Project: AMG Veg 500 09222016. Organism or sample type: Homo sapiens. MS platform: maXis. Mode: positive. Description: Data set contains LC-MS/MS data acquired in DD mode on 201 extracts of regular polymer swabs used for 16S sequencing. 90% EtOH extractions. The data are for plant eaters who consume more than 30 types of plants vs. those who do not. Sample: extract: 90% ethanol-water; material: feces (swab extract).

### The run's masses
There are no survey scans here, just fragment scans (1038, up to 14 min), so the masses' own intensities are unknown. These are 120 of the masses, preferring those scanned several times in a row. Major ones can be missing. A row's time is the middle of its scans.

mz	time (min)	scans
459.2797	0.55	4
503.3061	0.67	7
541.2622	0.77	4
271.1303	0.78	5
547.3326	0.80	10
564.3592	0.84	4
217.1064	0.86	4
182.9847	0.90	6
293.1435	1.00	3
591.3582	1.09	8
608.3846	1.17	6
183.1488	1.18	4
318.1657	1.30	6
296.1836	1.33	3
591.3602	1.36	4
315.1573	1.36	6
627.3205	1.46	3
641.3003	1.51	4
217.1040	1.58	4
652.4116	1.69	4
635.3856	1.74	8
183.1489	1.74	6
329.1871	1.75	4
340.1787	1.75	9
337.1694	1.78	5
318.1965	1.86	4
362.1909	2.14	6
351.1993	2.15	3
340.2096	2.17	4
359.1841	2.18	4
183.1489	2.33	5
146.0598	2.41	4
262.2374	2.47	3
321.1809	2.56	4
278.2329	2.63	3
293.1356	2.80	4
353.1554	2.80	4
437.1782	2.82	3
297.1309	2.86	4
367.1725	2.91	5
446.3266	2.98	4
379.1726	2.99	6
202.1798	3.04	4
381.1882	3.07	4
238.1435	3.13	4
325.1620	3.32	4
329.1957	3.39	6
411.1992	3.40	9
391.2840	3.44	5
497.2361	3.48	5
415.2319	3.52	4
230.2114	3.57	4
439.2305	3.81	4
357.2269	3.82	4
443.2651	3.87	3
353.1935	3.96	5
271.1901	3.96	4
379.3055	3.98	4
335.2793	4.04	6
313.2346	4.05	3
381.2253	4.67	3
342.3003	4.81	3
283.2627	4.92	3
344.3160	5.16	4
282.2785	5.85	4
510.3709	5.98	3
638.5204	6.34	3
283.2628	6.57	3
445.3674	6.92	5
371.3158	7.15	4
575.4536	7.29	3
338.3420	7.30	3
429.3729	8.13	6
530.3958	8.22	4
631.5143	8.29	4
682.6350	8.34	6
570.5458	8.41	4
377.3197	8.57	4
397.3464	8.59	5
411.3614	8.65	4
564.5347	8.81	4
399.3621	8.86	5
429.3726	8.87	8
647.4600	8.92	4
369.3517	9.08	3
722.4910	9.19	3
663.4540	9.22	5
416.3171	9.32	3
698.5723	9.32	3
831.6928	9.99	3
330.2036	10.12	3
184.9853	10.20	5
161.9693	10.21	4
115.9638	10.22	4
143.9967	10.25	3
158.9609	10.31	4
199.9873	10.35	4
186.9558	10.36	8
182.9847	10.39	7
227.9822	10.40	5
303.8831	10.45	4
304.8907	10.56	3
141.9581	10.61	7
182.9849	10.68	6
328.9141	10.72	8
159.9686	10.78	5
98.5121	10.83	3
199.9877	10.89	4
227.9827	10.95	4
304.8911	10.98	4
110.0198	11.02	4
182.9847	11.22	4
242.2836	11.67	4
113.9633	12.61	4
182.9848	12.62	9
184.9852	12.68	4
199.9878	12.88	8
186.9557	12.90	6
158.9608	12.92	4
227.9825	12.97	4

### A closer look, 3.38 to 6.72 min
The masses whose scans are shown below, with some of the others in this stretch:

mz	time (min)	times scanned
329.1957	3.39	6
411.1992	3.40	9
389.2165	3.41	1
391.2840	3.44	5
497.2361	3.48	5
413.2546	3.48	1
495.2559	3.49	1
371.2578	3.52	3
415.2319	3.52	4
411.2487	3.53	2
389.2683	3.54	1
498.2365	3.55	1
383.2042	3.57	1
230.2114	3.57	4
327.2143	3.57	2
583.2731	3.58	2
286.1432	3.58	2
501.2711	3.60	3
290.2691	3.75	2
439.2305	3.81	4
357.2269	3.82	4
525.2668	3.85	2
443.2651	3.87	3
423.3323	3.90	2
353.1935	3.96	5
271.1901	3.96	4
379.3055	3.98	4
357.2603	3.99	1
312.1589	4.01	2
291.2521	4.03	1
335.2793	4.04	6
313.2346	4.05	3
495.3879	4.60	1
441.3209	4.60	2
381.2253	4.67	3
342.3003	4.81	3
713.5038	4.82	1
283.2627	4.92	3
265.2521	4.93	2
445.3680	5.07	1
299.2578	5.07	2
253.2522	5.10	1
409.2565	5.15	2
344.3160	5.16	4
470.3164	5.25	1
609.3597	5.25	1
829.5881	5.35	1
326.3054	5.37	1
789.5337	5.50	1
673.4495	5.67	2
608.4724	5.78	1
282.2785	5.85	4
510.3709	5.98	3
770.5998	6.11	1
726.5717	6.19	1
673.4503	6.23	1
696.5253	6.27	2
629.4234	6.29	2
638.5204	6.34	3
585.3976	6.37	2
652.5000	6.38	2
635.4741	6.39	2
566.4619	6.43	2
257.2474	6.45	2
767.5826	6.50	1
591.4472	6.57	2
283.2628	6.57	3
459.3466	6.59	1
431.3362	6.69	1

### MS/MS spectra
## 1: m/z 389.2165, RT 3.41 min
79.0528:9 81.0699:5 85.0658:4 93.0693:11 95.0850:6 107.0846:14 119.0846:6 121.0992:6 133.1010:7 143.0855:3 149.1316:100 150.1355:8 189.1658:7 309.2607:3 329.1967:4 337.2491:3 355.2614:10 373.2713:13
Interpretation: Likely formula C19H32O8 ([M+H]+, ion C19H33O8+). Estimated probability 0.96. Class: Carboxylic acids and derivatives.
Fragment ions: 81.0699 = C6H9+; 93.0693 = C7H9+; 95.0850 = C7H11+; 107.0846 = C8H11+; 119.0846 = C9H11+; 133.1010 = C10H13+; 149.1316 = C11H17+

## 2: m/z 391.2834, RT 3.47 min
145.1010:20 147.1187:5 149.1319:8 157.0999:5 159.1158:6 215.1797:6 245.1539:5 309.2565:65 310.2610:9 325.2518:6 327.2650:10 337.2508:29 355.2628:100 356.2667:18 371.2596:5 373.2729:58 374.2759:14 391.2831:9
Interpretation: Formula C24H38O4, ion [M+H]+. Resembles 12-Ketolithocholic acid (CC(CCC(=O)O)C1CCC2C3CCC4CC(O)CCC4(C)C3CC(=O)C12C) but not peak for peak; possibly an isomer. (Lipids and lipid-like molecules > Steroids and steroid derivatives).
Fragment ions: 145.1010 = C11H13+; 149.1319 = C11H17+; 215.1797 = C16H23+; 245.1539 = C16H21O2+; 309.2565 = C23H33+; 327.2650 = C23H35O+ loss of CH2O2 + H2O; 337.2508 = C24H33O+ loss of 3 H2O; 355.2628 = C24H35O2+ loss of 2 H2O; 373.2729 = C24H37O3+ loss of H2O; 391.2831 = C24H39O4+ (precursor)

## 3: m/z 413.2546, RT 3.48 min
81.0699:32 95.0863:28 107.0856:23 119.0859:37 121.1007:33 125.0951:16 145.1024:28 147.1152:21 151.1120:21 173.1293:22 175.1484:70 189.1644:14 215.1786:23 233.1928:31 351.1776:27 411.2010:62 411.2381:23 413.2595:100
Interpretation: Low-mass fragments fit 151.1120 C10H15O+, 121.1007 C9H13+, 119.0859 C9H11+, 107.0856 C8H11+, 81.0699 C6H9+.

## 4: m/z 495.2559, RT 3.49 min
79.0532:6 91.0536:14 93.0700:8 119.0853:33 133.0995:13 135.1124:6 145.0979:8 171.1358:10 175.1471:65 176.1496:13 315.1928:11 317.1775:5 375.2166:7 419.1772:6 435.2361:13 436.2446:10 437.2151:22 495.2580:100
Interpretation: Mass differences fit C6H12O6 to 315.1928. Low-mass fragments fit 135.1124 C5H15N2O2+, 119.0853 C9H11+, 93.0700 C7H9+, 91.0536 C7H7+, 79.0532 C6H7+.

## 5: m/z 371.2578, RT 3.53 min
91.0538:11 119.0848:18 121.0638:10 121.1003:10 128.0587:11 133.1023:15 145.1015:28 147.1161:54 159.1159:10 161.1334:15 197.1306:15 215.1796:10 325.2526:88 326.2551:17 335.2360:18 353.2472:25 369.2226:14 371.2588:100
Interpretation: Ion formula C24H35O3+; adduct and structure open. Estimated probability 1.00.
Fragment ions: 91.0538 = C7H7+; 119.0848 = C9H11+; 121.0638 = C8H9O+; 121.1003 = C9H13+; 145.1015 = C11H13+; 147.1161 = C11H15+; 159.1159 = C12H15+; 197.1306 = C15H17+; 215.1796 = C16H23+; 325.2526 = C23H33O+ loss of CH2O2; 335.2360 = C24H31O+ loss of 2 H2O; 353.2472 = C24H33O2+ loss of H2O; 371.2588 = C24H35O3+ (precursor)

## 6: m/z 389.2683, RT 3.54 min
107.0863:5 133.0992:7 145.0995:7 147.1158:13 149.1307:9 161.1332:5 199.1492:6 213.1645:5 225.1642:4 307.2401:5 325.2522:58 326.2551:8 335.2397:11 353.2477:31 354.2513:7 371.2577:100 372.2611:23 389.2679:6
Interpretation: Tentatively 3,12-Diketocholanic acid, CC(CCC(=O)O)C1CCC2C3CCC4CC(=O)CCC4(C)C3CC(=O)C12C or a related isomer (C24H36O4, [M+H]+). Estimated probability 0.51. Class: Steroids and steroid derivatives.
Fragment ions: 147.1158 = C11H15+; 225.1642 = C17H21+; 307.2401 = C23H31+; 325.2522 = C23H33O+ loss of CH2O2 + H2O; 353.2477 = C24H33O2+ loss of 2 H2O; 371.2577 = C24H35O3+ loss of H2O; 389.2679 = C24H37O4+ (precursor)
Chance of each structure for C24H36O4 [M+H]+: 3,12-Diketocholanic acid, CC(CCC(=O)O)C1CCC2C3CCC4CC(=O)CCC4(C)C3CC(=O)C12C (32%); 7,12-Dioxo-5beta-cholan-24-oic acid, CC(CCC(=O)O)C1CCC2C3C(=O)CC4CCCCC4(C)C3CC(=O)C12C (5%); not listed (63%)

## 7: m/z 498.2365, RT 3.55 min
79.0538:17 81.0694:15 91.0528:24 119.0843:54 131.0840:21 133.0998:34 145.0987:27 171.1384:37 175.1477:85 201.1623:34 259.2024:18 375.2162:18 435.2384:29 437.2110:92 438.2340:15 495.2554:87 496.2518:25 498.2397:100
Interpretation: Low-mass fragments fit 133.0998 C10H13+, 119.0843 C9H11+, 81.0694 C6H9+, 79.0538 C6H7+.

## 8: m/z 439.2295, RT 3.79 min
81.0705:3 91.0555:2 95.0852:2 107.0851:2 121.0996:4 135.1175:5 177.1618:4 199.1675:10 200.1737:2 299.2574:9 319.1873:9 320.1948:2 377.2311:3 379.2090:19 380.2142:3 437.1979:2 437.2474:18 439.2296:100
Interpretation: Likely formula C21H36O8 ([M+Na]+, ion C21H36NaO8+). Estimated probability 0.95.
Fragment ions: 81.0705 = C6H9+; 95.0852 = C7H11+; 107.0851 = C8H11+; 199.1675 = C12H23O2+; 299.2574 = C18H35O3+; 439.2296 = C21H36NaO8+ (precursor)

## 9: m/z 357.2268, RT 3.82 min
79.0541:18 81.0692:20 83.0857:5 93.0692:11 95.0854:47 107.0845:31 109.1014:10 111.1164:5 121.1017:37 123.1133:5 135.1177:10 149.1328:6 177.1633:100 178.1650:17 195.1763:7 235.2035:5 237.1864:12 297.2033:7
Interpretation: Likely formula C19H32O6 ([M+H]+, ion C19H33O6+). Estimated probability 0.96.
Fragment ions: 79.0541 = C6H7+; 81.0692 = C6H9+; 83.0857 = C6H11+; 93.0692 = C7H9+; 95.0854 = C7H11+; 107.0845 = C8H11+; 109.1014 = C8H13+; 111.1164 = C8H15+; 121.1017 = C9H13+; 149.1328 = C11H17+; 177.1633 = C13H21+; 235.2035 = C16H27O+; 297.2033 = C17H29O4+ loss of C2H4O2

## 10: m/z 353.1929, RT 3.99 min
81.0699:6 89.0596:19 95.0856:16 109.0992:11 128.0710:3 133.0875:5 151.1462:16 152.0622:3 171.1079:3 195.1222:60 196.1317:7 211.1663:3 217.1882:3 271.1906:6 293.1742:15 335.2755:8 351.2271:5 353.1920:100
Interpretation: Likely formula C17H30O6 ([M+Na]+, ion C17H30NaO6+). Estimated probability 0.93.
Fragment ions: 81.0699 = C6H9+; 89.0596 = C4H9O2+; 95.0856 = C7H11+; 195.1222 = C8H19O5+; 211.1663 = C11H24NaO2+; 271.1906 = C15H27O4+ loss of C2H3NaO2; 293.1742 = C17H25O4+; 353.1920 = C17H30NaO6+ (precursor)
Chance of each structure for C17H30O6 [M+Na]+: CCCCCCCCC(OC(C)=O)C(COC(C)=O)OC(C)=O (in silico) (5%); 2,2-bis(acetyloxymethyl)nonyl acetate, CCCCCCCC(COC(C)=O)(COC(C)=O)COC(C)=O (5%); not listed (90%)

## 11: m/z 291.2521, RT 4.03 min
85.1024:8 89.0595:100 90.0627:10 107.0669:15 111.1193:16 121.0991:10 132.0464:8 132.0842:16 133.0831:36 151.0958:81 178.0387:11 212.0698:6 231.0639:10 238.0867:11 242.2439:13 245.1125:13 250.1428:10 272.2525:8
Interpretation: Likely formula C16H34O4 ([M+H]+, ion C16H35O4+). Estimated probability 0.97. Class: Organooxygen compounds.
Fragment ions: 151.0958 = C6H15O4+
Chance of each structure for C16H34O4 [M+H]+: 2-[2-(2-decoxyethoxy)ethoxy]ethanol, CCCCCCCCCCOCCOCCOCCO (44%); 2-[2-[2-(3-methylnonoxy)ethoxy]ethoxy]ethanol, CCCCCCC(C)CCOCCOCCOCCO (4%); not listed (52%)

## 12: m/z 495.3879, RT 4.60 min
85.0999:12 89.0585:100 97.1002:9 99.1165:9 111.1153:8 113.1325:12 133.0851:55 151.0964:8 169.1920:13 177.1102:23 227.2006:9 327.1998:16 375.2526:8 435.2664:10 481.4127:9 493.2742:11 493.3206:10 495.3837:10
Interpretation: Likely formula C26H54O8 ([M+H]+, ion C26H55O8+). Estimated probability 0.82. Class: Organooxygen compounds.
Fragment ions: 85.0999 = C6H13+; 89.0585 = C4H9O2+; 97.1002 = C7H13+; 99.1165 = C7H15+; 113.1325 = C8H17+; 133.0851 = C6H13O3+; 151.0964 = C6H15O4+; 227.2006 = C14H27O2+; 327.1998 = C14H31O8+; 495.3837 = C26H55O8+ (precursor)
Chance of each structure for C26H54O8 [M+H]+: Dodecylheptaglycol, CCCCCCCCCCCCOCCOCCOCCOCCOCCOCCOCCO (38%); CCCCCCOCCOCCOCCOCCOCCOCCOCCOCCCCCC (3%); not listed (59%)

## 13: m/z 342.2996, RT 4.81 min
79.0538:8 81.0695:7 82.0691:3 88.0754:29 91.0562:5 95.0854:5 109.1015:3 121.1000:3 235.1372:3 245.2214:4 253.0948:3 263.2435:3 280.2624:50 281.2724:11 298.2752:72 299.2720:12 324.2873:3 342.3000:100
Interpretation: Ion formula probably C20H40NO3+. This scan alone may not settle the call.

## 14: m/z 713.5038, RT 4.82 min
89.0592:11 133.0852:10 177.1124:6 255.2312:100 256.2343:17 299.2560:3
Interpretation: Likely CCCCCCCCCCCCCC(=O)OCCOCCOCCOCCOCCOCCOCCOCCOCCOCCOCCO or a close isomer (C36H72O13, [M+H]+). Estimated probability 0.72.
Fragment ions: 89.0592 = C4H9O2+; 133.0852 = C6H13O3+; 177.1124 = C8H17O4+; 255.2312 = C16H31O2+

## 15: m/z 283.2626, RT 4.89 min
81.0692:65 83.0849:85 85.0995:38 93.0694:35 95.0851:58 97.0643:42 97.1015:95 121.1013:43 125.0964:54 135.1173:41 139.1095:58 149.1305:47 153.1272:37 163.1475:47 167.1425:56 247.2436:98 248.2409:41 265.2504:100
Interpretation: Ion formula C18H35O2+; adduct and structure open. Estimated probability 1.00.
Fragment ions: 81.0692 = C6H9+; 83.0849 = C6H11+; 93.0694 = C7H9+; 95.0851 = C7H11+; 97.0643 = C6H9O+; 97.1015 = C7H13+; 121.1013 = C9H13+; 125.0964 = C8H13O+; 153.1272 = C10H17O+; 167.1425 = C11H19O+; 265.2504 = C18H33O+ loss of H2O

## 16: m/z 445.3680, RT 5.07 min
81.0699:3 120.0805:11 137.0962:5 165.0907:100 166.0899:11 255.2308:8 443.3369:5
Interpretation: Tentative formulas, best first: C29H49O3+ 0.75. If C29H49O3+: peaks explained: 255.2308 C16H31O2+, 165.0907 C10H13O2+, 137.0962 C9H13O+.

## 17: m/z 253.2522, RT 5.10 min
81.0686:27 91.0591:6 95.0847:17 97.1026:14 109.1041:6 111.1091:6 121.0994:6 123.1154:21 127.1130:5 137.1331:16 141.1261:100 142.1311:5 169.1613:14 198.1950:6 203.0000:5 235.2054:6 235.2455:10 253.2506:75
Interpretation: Likely formula C17H32O ([M+H]+, ion C17H33O+). This scan alone may not settle the call. Estimated probability 0.72.
Fragment ions: 81.0686 = C6H9+; 95.0847 = C7H11+; 123.1154 = C9H15+; 141.1261 = C9H17O+; 253.2506 = C17H33O+ (precursor)

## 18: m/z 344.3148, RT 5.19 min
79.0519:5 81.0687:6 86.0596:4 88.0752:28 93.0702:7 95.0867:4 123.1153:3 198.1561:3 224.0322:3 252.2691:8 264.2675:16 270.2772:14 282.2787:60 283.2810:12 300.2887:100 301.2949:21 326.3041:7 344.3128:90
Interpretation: Likely formula C20H41NO3 ([M+H]+, ion C20H42NO3+). Estimated probability 0.71.
Fragment ions: 81.0687 = C6H9+; 86.0596 = C4H8NO+; 88.0752 = C4H10NO+; 93.0702 = C7H9+; 252.2691 = C17H34N+ loss of C3H8O3; 264.2675 = C18H34N+; 270.2772 = C17H36NO+ loss of C3H6O2; 282.2787 = C18H36NO+ loss of C2H6O2; 300.2887 = C18H38NO2+ loss of C2H4O; 326.3041 = C20H40NO2+ loss of H2O; 344.3128 = C20H42NO3+ (precursor)
Chance of each structure for C20H41NO3 [M+H]+: 4-(hydroxymethyl)-2-methyl-6-tetradecyl-1,3-oxazinan-5-ol, CCCCCCCCCCCCCCC1OC(C)NC(CO)C1O (10%); not listed (90%)

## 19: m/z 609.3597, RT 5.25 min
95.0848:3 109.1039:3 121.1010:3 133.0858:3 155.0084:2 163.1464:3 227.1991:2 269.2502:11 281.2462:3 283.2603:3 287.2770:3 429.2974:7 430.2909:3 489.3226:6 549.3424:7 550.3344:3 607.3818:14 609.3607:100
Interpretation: Mass differences fit C6H12O6 to 429.2974. Low-mass fragments fit 133.0858 C6H13O3+, 121.1010 C9H13+, 95.0848 C7H11+.

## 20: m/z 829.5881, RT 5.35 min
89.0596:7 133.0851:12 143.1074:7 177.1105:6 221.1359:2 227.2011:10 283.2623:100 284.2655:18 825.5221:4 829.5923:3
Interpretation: Tentatively CCCCCCCCCCCCCCCC(=O)OCCOCCOCCOCCOCCOCCOCCOCCOCCOCCOCCOCCOCCO or a related isomer (C42H84O15, [M+H]+). Estimated probability 0.63.
Fragment ions: 89.0596 = C4H9O2+; 133.0851 = C6H13O3+; 177.1105 = C8H17O4+; 283.2623 = C18H35O2+; 829.5923 = C42H85O15+ (precursor)

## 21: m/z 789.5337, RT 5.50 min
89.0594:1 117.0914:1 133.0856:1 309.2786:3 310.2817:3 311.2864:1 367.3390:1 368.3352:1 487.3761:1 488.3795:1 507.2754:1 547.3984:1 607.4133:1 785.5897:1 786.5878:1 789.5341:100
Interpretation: Low-mass fragments fit 133.0856 C6H13O3+, 117.0914 C6H13O2+, 89.0594 C4H9O2+.

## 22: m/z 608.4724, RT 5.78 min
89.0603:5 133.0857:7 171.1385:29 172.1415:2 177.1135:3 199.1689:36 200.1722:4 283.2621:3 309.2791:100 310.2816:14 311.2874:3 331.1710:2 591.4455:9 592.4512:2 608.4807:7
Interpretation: Likely formula C32H62O9 ([M+NH4]+, ion C32H66NO9+). Estimated probability 0.92. Class: Fatty Acyls.
Fragment ions: 199.1689 = C12H23O2+; 309.2791 = C20H37O2+; 591.4455 = C32H63O9+ loss of NH3
Chance of each structure for C32H62O9 [M+NH4]+: CCCCCCCCC=CCCCCCCCC(=O)OCCOCCOCCOCCOCCOCCOCCO (in silico) (17%); not listed (83%)

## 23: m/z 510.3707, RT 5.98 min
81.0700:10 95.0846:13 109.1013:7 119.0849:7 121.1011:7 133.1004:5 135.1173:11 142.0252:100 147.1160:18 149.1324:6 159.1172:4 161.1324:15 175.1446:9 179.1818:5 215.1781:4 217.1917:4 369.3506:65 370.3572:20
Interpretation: Level 2: C29H52NO4P | [M+H]+ | CC(C)CCCC(C)C1CCC2C3CC=C4CC(OP(=O)(O)OCCN)CCC4(C)C3CCC12C.
Fragment ions: 81.0700 = C6H9+; 95.0846 = C7H11+; 109.1013 = C8H13+; 119.0849 = C9H11+; 121.1011 = C9H13+; 133.1004 = C10H13+; 142.0252 = C2H9NO4P+; 147.1160 = C11H15+; 149.1324 = C11H17+; 159.1172 = C12H15+; 161.1324 = C12H17+; 215.1781 = C16H23+; 369.3506 = C27H45+ (piece *C1CCC2(C)C(=CCC3C2CCC2(C)C(C(C)CCCC(C)C)CCC32)C1)

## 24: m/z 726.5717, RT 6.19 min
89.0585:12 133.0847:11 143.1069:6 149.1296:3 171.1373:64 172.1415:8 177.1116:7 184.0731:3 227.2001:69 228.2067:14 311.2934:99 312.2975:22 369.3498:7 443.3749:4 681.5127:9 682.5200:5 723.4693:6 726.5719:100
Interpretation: Likely formula C38H76O11 ([M+NH4]+, ion C38H80NO11+). Estimated probability 0.95. Class: Fatty Acyls.
Fragment ions: 143.1069 = C8H15O2+; 171.1373 = C10H19O2+; 227.2001 = C14H27O2+; 311.2934 = C20H39O2+; 369.3498 = C27H45+; 681.5127 = C36H73O11+ loss of C2H7N; 726.5719 = C38H80NO11+ (precursor)
Chance of each structure for C38H76O11 [M+NH4]+: CCCCCCCCCCCCCCCCCC(=O)OCCOCCOCCOCCOCCOCCOCCOCCOCCOCC (49%); CCCCCCCCCCCCOCCOCCOCCOCCOCCOCCOCCOCCOCCOC(=O)CCCCCCC (10%); CCCCCCCCC=CCCCCCCCCOCCOCCOCCOCCOCCOCCOCCOCCOCCOCCO (9%); CCCCCCCCCCCC(=O)OCCOCCOCCOCCOCCOCCOCCOCCOCCOCCCCCCCC (3%); not listed (29%)

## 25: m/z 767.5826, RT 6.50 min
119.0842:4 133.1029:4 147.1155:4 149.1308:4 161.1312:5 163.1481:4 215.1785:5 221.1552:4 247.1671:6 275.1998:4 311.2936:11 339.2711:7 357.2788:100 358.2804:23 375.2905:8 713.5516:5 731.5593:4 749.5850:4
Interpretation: Likely formula C48H78O7 ([M+H]+, ion C48H79O7+). Estimated probability 0.87. Class: Steroids and steroid derivatives.
Fragment ions: 119.0842 = C9H11+; 147.1155 = C11H15+; 161.1312 = C12H17+; 215.1785 = C16H23+; 247.1671 = C16H23O2+; 275.1998 = C18H27O2+; 311.2936 = C20H39O2+; 357.2788 = C24H37O2+; 713.5516 = C48H73O4+ loss of 3 H2O
Chance of each structure for C48H78O7 [M+H]+: CC(CCC(=O)OC1CCC2(C)C(C1)CC(O)C1C2CCC2(C)C(C(C)CCC(=O)O)CCC12)C1CCC2C3C(O)CC4CC(O)CCC4(C)C3CCC12C (12%); CC(CCC(=O)OC1CCC2(C)C(CCC3C2CC(O)C2(C)C(C(C)CCC(=O)O)CCC32)C1)C1CCC2C3CCC4CC(O)CCC4(C)C3CC(O)C12C (8%); CC(CCC(=O)O)C1CCC2C3C(O)CC4CC(OC(=O)CCC(C)C5CCC6C7CCC8CC(O)CCC8(C)C7CC(O)C56C)CCC4(C)C3CCC12C (3%); CC(CCC(=O)OC1CCC2(C)C(C1)CC(O)C1C2CCC2(C)C(C(C)CCC(=O)O)CCC12)C1CCC2C3CC(O)C4CC(O)CCC4(C)C3CCC12C (3%); CC(CCC(=O)OC1CC2CC(O)CCC2(C)C2CCC3(C)C(C(C)CCC(=O)O)CCC3C12)C1CCC2C3C(O)CC4CC(O)CCC4(C)C3CCC12C (3%); not listed (71%)

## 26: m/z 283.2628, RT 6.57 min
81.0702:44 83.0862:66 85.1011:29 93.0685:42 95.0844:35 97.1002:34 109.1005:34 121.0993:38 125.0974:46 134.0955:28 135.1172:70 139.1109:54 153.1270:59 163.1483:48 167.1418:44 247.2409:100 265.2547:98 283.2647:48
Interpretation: Ion formula C18H35O2+; adduct and structure open. Estimated probability 1.00.
Fragment ions: 81.0702 = C6H9+; 83.0862 = C6H11+; 85.1011 = C6H13+; 95.0844 = C7H11+; 97.1002 = C7H13+; 109.1005 = C8H13+; 135.1172 = C10H15+; 139.1109 = C9H15O+; 153.1270 = C10H17O+; 167.1418 = C11H19O+; 247.2409 = C18H31+ loss of 2 H2O; 283.2647 = C18H35O2+ (precursor)

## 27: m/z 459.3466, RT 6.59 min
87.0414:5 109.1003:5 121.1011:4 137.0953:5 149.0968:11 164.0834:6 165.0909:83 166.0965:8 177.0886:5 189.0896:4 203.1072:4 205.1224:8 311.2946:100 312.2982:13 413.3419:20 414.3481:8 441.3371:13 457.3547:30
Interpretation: Likely formula C29H46O4 ([M+H]+, ion C29H47O4+). Estimated probability 0.86. Class: Prenol lipids.
Fragment ions: 109.1003 = C8H13+; 121.1011 = C9H13+; 137.0953 = C9H13O+; 165.0909 = C10H13O2+; 189.0896 = C12H13O2+; 205.1224 = C13H17O2+; 311.2946 = C20H39O2+; 413.3419 = C28H45O2+ loss of CH2O2; 441.3371 = C29H45O3+ loss of H2O
Chance of each structure for C29H46O4 [M+H]+: CC(=CCCC(C)CCCC(C)CCCC1(C)CCc2c(C)c(O)c(C)c(C)c2O1)C(=O)O (in silico) (8%); Cc1c(C)c2c(c(C=O)c1O)CCC(C)(C(=O)CCC(C)CCCC(C)CCCC(C)C)O2 (5%); not listed (87%)

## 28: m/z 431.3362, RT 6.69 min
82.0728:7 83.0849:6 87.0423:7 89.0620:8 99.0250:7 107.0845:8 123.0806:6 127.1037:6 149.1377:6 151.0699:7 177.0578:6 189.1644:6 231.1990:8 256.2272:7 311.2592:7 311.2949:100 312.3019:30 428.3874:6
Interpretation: Ion formula probably C24H47O6+. Estimated probability 0.60.
Fragment ions: 83.0849 = C6H11+; 107.0845 = C8H11+; 123.0806 = C8H11O+; 311.2949 = C20H39O2+

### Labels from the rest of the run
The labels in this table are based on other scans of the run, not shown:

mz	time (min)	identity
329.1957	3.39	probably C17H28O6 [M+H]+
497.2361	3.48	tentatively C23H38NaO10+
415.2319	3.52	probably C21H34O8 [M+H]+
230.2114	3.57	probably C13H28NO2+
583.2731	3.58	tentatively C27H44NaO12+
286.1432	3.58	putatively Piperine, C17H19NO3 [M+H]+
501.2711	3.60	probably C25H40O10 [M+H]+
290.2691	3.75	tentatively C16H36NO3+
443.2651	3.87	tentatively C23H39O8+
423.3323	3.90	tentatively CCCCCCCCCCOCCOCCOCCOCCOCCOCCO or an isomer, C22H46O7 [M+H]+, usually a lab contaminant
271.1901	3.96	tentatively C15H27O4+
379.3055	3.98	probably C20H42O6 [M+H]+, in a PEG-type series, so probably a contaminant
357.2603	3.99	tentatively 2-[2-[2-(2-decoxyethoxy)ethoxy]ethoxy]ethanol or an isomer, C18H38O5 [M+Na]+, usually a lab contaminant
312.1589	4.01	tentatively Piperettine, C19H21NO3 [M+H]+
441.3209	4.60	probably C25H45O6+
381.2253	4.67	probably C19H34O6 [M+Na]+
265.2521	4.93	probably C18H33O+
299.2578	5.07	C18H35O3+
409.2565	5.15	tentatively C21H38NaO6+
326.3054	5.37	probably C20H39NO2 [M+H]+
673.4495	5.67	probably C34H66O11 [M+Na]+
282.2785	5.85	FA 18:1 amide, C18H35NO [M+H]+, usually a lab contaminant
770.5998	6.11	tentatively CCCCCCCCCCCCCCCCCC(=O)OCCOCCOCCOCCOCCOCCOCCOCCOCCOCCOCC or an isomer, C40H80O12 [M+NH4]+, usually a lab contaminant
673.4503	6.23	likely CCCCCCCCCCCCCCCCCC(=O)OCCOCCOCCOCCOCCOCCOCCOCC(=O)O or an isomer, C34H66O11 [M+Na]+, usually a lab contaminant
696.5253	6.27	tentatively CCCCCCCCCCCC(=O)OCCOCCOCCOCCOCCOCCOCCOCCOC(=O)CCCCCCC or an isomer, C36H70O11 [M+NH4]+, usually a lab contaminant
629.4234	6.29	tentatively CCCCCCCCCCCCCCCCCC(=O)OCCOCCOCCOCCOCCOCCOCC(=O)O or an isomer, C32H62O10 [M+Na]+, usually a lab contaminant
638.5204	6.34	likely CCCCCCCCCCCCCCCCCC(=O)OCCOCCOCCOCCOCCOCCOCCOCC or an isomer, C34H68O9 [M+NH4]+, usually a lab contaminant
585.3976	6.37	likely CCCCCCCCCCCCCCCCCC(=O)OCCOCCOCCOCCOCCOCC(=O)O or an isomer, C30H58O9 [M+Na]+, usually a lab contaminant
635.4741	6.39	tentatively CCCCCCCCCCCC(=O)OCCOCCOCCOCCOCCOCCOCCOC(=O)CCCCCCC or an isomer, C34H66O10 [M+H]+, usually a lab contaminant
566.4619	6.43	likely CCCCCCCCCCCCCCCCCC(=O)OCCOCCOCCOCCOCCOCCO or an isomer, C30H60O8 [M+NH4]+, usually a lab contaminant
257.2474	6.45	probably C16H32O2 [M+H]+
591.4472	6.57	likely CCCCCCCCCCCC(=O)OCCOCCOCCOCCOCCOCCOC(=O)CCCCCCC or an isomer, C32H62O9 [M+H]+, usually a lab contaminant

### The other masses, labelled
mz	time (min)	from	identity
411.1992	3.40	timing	probably [M+Na]+ of the molecule that gives 389.2165 (C19H32O8)
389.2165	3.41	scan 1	probably C19H32O8 [M+H]+
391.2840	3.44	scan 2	tentatively 12-Ketolithocholic acid or an isomer, C24H38O4 [M+H]+
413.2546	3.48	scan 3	unassigned
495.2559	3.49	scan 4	unassigned
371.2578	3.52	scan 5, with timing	probably [M+H-H2O]+ of the molecule that gives 389.2683 (tentatively 3,12-Diketocholanic acid or an isomer)
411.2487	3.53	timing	probably [M+Na]+ of the molecule that gives 389.2683 (tentatively 3,12-Diketocholanic acid or an isomer)
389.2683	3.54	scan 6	tentatively 3,12-Diketocholanic acid or an isomer, C24H36O4 [M+H]+
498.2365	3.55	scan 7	unassigned
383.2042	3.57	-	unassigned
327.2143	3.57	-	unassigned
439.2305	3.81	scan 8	probably C21H36O8 [M+Na]+
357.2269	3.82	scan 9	probably C19H32O6 [M+H]+
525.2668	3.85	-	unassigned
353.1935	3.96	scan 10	probably C17H30O6 [M+Na]+
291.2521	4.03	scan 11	probably C16H34O4 [M+H]+, in a PEG-type series, so probably a contaminant
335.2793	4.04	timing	probably [M+H]+ of the molecule that gives 357.2603 (C18H38O5), usually a lab contaminant
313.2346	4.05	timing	probably [M+Na]+ of the molecule that gives 291.2521 (C16H34O4), in a PEG-type series, so probably a contaminant
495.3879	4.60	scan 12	probably C26H54O8 [M+H]+
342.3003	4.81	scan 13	tentatively C20H40NO3+
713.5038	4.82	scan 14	likely CCCCCCCCCCCCCC(=O)OCCOCCOCCOCCOCCOCCOCCOCCOCCOCCOCCO or an isomer, C36H72O13 [M+H]+, usually a lab contaminant
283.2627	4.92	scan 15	C18H35O2+
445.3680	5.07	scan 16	unassigned
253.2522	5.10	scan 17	probably C17H32O [M+H]+
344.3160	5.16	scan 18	probably C20H41NO3 [M+H]+
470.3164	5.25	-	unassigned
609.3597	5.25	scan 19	unassigned
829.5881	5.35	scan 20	tentatively CCCCCCCCCCCCCCCC(=O)OCCOCCOCCOCCOCCOCCOCCOCCOCCOCCOCCOCCOCCO or an isomer, C42H84O15 [M+H]+, usually a lab contaminant
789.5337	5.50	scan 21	unassigned
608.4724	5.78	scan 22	probably C32H62O9 [M+NH4]+
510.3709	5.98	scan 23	putatively CC(C)CCCC(C)C1CCC2C3CC=C4CC(OP(=O)(O)OCCN)CCC4(C)C3CCC12C, C29H52NO4P [M+H]+
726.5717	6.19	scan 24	probably C38H76O11 [M+NH4]+
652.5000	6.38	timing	probably [M+NH4]+ of the molecule that gives 635.4741 (C34H66O10), usually a lab contaminant
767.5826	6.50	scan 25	probably C48H78O7 [M+H]+
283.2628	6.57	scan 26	C18H35O2+
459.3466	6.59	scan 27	probably C29H46O4 [M+H]+
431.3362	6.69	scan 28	tentatively C24H47O6+

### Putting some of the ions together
- At 3.41 min, 2 masses probably come from one molecule, C19H32O8: 389.2165 [M+H]+ and 411.1992 [M+Na]+.
- At 3.54 min, 3 masses probably come from one molecule, tentatively 3,12-Diketocholanic acid or an isomer (C24H36O4): 389.2683 [M+H]+, 411.2487 [M+Na]+ and 371.2578 [M+H-H2O]+.
- At 3.99 min, 2 masses probably come from one molecule, tentatively 2-[2-[2-(2-decoxyethoxy)ethoxy]ethoxy]ethanol or an isomer (C18H38O5), usually a lab contaminant: 357.2603 [M+Na]+ and 335.2793 [M+H]+.
- At 4.03 min, 2 masses probably come from one molecule, C16H34O4, in a PEG-type series, so probably a contaminant: 291.2521 [M+H]+ and 313.2346 [M+Na]+.
- At 6.39 min, 2 masses probably come from one molecule, tentatively CCCCCCCCCCCC(=O)OCCOCCOCCOCCOCCOCCOCCOC(=O)CCCCCCC or an isomer (C34H66O10), usually a lab contaminant: 635.4741 [M+H]+ and 652.5000 [M+NH4]+.